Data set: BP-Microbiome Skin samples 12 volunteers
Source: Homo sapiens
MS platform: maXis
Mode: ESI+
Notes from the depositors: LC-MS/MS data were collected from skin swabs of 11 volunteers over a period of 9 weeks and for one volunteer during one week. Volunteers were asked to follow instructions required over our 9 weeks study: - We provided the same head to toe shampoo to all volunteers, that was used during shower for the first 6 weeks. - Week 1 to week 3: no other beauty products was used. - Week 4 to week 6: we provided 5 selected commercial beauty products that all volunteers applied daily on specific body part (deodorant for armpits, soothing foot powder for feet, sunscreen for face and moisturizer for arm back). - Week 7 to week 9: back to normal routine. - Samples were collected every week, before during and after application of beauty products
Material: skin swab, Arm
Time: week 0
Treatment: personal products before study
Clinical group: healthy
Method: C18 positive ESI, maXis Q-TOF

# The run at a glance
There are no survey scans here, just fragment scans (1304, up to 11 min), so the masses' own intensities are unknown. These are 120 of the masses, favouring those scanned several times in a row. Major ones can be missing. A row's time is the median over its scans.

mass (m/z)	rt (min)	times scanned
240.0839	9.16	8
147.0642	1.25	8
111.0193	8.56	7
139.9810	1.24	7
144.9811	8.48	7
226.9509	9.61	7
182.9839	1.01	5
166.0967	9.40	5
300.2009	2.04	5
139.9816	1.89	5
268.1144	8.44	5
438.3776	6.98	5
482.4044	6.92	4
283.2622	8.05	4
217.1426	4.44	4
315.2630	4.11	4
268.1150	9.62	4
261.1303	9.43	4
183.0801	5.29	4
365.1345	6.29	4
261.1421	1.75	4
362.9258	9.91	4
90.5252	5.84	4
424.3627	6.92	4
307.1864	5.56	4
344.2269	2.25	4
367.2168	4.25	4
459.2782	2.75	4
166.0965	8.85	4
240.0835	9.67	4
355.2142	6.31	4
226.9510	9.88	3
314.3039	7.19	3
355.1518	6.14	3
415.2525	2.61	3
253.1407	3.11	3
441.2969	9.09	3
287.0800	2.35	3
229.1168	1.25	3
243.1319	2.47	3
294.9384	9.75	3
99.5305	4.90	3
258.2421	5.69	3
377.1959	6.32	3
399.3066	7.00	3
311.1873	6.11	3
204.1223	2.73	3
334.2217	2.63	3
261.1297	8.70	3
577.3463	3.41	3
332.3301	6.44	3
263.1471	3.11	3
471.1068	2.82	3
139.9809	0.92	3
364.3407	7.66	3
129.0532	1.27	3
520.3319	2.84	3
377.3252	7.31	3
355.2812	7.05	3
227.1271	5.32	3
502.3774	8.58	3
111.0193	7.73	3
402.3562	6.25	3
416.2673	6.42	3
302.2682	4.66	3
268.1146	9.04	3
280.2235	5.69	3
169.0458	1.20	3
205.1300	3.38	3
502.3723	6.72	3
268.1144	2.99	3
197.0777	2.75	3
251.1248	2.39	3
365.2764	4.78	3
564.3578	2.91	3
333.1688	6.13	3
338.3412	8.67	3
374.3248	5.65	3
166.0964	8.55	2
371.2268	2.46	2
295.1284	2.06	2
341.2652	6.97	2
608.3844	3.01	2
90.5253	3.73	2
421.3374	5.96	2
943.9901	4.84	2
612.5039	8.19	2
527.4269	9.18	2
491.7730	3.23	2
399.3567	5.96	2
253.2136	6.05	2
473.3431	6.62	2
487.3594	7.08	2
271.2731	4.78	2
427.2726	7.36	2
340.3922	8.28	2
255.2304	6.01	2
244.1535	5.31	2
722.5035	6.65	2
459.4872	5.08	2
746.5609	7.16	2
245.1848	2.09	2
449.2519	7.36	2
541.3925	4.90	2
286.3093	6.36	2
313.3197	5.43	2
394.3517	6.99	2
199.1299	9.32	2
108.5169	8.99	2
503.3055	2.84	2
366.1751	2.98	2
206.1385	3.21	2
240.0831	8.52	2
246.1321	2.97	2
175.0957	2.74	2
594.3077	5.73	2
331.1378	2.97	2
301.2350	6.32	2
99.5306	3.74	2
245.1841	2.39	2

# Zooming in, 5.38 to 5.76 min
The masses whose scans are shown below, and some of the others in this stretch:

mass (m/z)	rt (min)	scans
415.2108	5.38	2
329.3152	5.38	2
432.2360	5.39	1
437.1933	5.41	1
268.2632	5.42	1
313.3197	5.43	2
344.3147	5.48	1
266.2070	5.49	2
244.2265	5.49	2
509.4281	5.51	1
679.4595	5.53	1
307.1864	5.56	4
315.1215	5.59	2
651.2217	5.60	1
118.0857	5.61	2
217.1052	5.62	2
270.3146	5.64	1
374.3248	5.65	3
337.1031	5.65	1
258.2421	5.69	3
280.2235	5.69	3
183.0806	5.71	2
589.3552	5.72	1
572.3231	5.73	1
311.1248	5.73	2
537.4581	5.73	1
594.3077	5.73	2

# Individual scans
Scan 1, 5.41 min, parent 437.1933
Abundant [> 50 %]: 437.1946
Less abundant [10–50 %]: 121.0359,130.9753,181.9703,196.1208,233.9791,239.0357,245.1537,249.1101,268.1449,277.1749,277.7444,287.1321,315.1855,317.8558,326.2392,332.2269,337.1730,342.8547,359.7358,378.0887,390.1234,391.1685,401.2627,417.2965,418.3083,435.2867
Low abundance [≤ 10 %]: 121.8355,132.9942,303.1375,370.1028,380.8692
Ion formula probably C24H30NaO6+. This ion alone may not settle the call. Some main peaks are unassigned, so the spectrum may be mixed.

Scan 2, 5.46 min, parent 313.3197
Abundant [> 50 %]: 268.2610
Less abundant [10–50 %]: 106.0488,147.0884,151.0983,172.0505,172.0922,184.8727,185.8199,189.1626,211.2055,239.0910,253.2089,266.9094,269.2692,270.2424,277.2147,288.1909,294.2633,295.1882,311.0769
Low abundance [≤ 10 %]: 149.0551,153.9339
Precursor loses C2H7N to 268.2610. Small ions: 106.0488 C3H8NO3+.

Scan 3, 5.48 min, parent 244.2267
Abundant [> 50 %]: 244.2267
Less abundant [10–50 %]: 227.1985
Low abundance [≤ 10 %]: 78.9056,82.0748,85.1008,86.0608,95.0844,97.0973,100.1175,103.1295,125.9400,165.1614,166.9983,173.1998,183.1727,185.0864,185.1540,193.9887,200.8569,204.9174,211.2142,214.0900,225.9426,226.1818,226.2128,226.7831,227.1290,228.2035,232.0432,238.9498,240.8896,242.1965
Tentatively N-lauroylethanolamine, CCCCCCCCCCCC(=O)NCCO or a related isomer (C14H29NO2, [M+H]+).

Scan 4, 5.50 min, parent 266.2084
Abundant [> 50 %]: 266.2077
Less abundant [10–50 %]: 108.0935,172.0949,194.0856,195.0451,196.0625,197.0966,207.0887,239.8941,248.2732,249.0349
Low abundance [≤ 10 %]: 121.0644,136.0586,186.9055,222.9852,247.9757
Appears at about the same time as scan 3, and together they fit one molecule, C14H29NO2, as [M+H]+ there and [M+Na]+ here. So this ion is probably C14H29NNaO2+.

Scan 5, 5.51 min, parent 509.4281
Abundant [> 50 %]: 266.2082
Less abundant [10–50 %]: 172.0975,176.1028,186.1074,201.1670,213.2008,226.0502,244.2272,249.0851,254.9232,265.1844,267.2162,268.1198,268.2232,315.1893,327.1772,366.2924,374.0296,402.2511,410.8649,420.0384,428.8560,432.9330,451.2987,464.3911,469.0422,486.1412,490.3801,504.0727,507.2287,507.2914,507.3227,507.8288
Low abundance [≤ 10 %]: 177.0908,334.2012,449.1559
Comes out with scan 3, and the two masses fit one molecule, C14H29NO2, as [M+H]+ there and [2M+Na]+ here. So this ion is probably C28H58N2NaO4+.

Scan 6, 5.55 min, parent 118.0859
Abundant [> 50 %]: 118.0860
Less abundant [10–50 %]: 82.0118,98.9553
Ion formula probably C5H12NO2+. This scan alone may not settle the call.

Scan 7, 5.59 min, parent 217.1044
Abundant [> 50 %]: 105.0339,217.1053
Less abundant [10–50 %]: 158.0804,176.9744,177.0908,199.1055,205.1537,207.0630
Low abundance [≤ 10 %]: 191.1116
Ion formula probably C6H13N6O3+. This scan alone may not settle the call.

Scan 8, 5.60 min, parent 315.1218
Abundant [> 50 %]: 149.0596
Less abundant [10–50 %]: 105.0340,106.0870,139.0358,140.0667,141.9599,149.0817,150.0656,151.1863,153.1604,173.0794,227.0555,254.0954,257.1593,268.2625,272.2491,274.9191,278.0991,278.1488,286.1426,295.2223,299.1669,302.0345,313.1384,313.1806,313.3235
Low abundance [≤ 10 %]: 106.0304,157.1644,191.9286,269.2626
Ion formula C18H19O5+; adduct and structure open. This scan alone may not settle the call. Some main peaks are unassigned, so the spectrum may be mixed.

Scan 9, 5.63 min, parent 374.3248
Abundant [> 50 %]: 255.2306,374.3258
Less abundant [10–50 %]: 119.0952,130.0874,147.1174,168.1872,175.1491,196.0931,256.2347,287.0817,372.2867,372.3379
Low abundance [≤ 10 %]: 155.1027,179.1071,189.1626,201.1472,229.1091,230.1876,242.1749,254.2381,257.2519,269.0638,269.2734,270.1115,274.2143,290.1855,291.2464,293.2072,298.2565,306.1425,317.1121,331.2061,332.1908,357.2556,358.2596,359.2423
Ion formula probably C21H44NO4+. This scan alone may not settle the call. (p = 0.88).
Peak formulas, by exact mass:
  374.3258 precursor
  255.2306 C16H31O2+ (loss of C5H13NO2)
  201.1472 C11H21O3+ (loss of C10H23NO)
  189.1626 C14H21+
  179.1071 C11H15O2+
  175.1491 C13H19+
  147.1174 C11H15+
  130.0874 C6H12NO2+

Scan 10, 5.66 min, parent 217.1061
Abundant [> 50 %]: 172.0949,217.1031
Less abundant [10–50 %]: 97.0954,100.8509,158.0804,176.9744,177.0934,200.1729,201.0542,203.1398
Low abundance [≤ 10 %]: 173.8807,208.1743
Ion formula probably C6H13N6O3+. This scan alone may not settle the call.

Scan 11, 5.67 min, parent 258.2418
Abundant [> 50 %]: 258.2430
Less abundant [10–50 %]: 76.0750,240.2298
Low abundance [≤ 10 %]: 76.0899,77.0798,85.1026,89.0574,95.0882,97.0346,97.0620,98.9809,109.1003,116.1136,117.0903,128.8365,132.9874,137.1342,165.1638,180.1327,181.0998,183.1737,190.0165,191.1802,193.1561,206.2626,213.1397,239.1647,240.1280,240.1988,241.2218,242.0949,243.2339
C15H32NO2+; most likely C15H31NO2 as [M+H]+. No structure assigned.

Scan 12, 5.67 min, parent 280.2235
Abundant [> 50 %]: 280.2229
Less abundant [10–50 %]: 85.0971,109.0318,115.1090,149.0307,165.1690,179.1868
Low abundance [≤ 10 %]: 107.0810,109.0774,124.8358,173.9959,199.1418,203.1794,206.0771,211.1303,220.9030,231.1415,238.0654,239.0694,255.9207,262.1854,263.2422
Elutes with scan 11, and the two masses fit one molecule, C15H31NO2, as [M+H]+ there and [M+Na]+ here. So this ion is probably C15H31NNaO2+.

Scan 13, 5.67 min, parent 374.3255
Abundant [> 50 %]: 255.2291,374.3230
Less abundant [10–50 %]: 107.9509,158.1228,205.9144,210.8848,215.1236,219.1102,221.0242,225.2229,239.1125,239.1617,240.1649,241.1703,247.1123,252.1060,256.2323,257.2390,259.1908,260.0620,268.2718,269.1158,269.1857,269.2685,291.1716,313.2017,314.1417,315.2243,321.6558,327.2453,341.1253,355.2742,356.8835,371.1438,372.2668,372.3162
Ion formula probably C21H44NO4+. This scan alone may not settle the call. Some main peaks are unassigned, so the spectrum may be mixed.

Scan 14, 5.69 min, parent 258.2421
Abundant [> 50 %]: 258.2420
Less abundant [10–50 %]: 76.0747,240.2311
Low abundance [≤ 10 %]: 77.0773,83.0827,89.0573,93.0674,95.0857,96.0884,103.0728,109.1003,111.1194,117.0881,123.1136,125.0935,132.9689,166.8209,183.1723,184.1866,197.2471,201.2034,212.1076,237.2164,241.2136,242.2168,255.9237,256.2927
Ion formula C15H32NO2+; adduct and structure open. This scan alone may not settle the call. (p = 0.94).
Peak formulas, by exact mass:
  258.2420 precursor
  240.2311 C15H30NO+ (loss of H2O)
  109.1003 C8H13+
  95.0857 C7H11+
  76.0747 C3H10NO+ (loss of C12H22O)

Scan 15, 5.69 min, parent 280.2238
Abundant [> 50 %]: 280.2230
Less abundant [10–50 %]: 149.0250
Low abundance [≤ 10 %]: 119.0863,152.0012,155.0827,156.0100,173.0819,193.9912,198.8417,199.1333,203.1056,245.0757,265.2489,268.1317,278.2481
Elutes with scan 11, and together they fit one molecule, C15H31NO2, as [M+H]+ there and [M+Na]+ here. That would make the ion C15H31NNaO2+.

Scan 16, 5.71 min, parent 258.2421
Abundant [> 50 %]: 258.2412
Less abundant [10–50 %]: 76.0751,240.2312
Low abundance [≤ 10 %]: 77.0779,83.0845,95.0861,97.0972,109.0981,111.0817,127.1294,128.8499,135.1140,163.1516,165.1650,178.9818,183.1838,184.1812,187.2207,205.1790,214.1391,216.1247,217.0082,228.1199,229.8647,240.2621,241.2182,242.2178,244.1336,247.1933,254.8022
C15H32NO2+; most likely C15H31NO2 as [M+H]+. No structure assigned. This scan alone may not settle the call. (p = 0.75).
Possible structures for C15H31NO2 [M+H]+ (probability):
  0.17 Lauric isopropanolamide, CCCCCCCCCCCC(=O)NCC(C)O
  0.09 N-(3-hydroxypropyl)dodecanamide, CCCCCCCCCCCC(=O)NCCCO
  0.03 NAE 13:0, CCCCCCCCCCCCC(=O)NCCO
  0.71 not listed
Peak formulas, by exact mass:
  258.2412 precursor
  240.2312 C15H30NO+ (loss of H2O)
  165.1650 C12H21+
  111.0817 C7H11O+
  95.0861 C7H11+
  83.0845 C6H11+ (loss of C9H21NO2)
  76.0751 C3H10NO+ (loss of C12H22O)

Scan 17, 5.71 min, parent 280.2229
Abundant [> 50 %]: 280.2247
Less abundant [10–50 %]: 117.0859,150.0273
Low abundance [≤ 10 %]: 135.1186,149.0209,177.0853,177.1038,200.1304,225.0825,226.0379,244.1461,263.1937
Comes out with scan 11, and together they fit one molecule, C15H31NO2, as [M+H]+ there and [M+Na]+ here. That would make the ion C15H31NNaO2+.

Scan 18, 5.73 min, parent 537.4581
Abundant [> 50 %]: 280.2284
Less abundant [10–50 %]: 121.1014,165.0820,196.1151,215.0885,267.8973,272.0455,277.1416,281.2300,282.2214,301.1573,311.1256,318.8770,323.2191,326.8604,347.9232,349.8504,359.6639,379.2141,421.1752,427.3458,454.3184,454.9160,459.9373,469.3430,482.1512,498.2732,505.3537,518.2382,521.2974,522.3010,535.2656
Elutes with scan 11, and together they fit one molecule, C15H31NO2, as [M+H]+ there and [2M+Na]+ here. The ion is then C30H62N2NaO4+.

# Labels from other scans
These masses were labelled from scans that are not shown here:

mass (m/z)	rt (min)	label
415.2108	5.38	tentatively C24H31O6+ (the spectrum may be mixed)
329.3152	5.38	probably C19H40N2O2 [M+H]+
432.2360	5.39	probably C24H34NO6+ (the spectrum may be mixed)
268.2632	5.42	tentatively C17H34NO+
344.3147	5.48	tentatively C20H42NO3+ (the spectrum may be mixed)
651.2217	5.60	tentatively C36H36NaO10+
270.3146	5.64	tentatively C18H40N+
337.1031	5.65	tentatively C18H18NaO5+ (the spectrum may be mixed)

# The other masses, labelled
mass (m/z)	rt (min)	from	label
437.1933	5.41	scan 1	tentatively C24H30NaO6+ (the spectrum may be mixed)
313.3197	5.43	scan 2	unknown
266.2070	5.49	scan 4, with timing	probably [M+Na]+ of the molecule that gives 244.2265 (tentatively N-lauroylethanolamine or an isomer)
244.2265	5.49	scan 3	tentatively N-lauroylethanolamine or an isomer, C14H29NO2 [M+H]+
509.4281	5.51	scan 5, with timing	probably [2M+Na]+ of the molecule that gives 244.2265 (tentatively N-lauroylethanolamine or an isomer)
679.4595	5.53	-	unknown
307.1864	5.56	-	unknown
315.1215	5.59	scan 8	probably C18H19O5+ (the spectrum may be mixed)
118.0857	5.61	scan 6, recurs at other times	tentatively C5H12NO2+ (perhaps background, or a peak's tail)
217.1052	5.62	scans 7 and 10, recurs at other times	tentatively C6H13N6O3+ (perhaps background, or a peak's tail)
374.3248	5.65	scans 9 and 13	tentatively C21H44NO4+
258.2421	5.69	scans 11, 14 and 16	probably C15H31NO2 [M+H]+
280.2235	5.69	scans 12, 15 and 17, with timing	probably [M+Na]+ of the molecule that gives 258.2421 (C15H31NO2)
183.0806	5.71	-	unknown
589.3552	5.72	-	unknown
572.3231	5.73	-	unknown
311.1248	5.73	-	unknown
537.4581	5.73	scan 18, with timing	probably [2M+Na]+ of the molecule that gives 258.2421 (C15H31NO2)
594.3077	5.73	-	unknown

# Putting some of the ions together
- At 5.49 min, 3 masses probably come from one molecule, tentatively N-lauroylethanolamine or an isomer (C14H29NO2): 244.2265 [M+H]+, 266.2070 [M+Na]+ and 509.4281 [2M+Na]+.
- At 5.69 min, 3 masses probably come from one molecule, C15H31NO2: 258.2421 [M+H]+, 280.2235 [M+Na]+ and 537.4581 [2M+Na]+.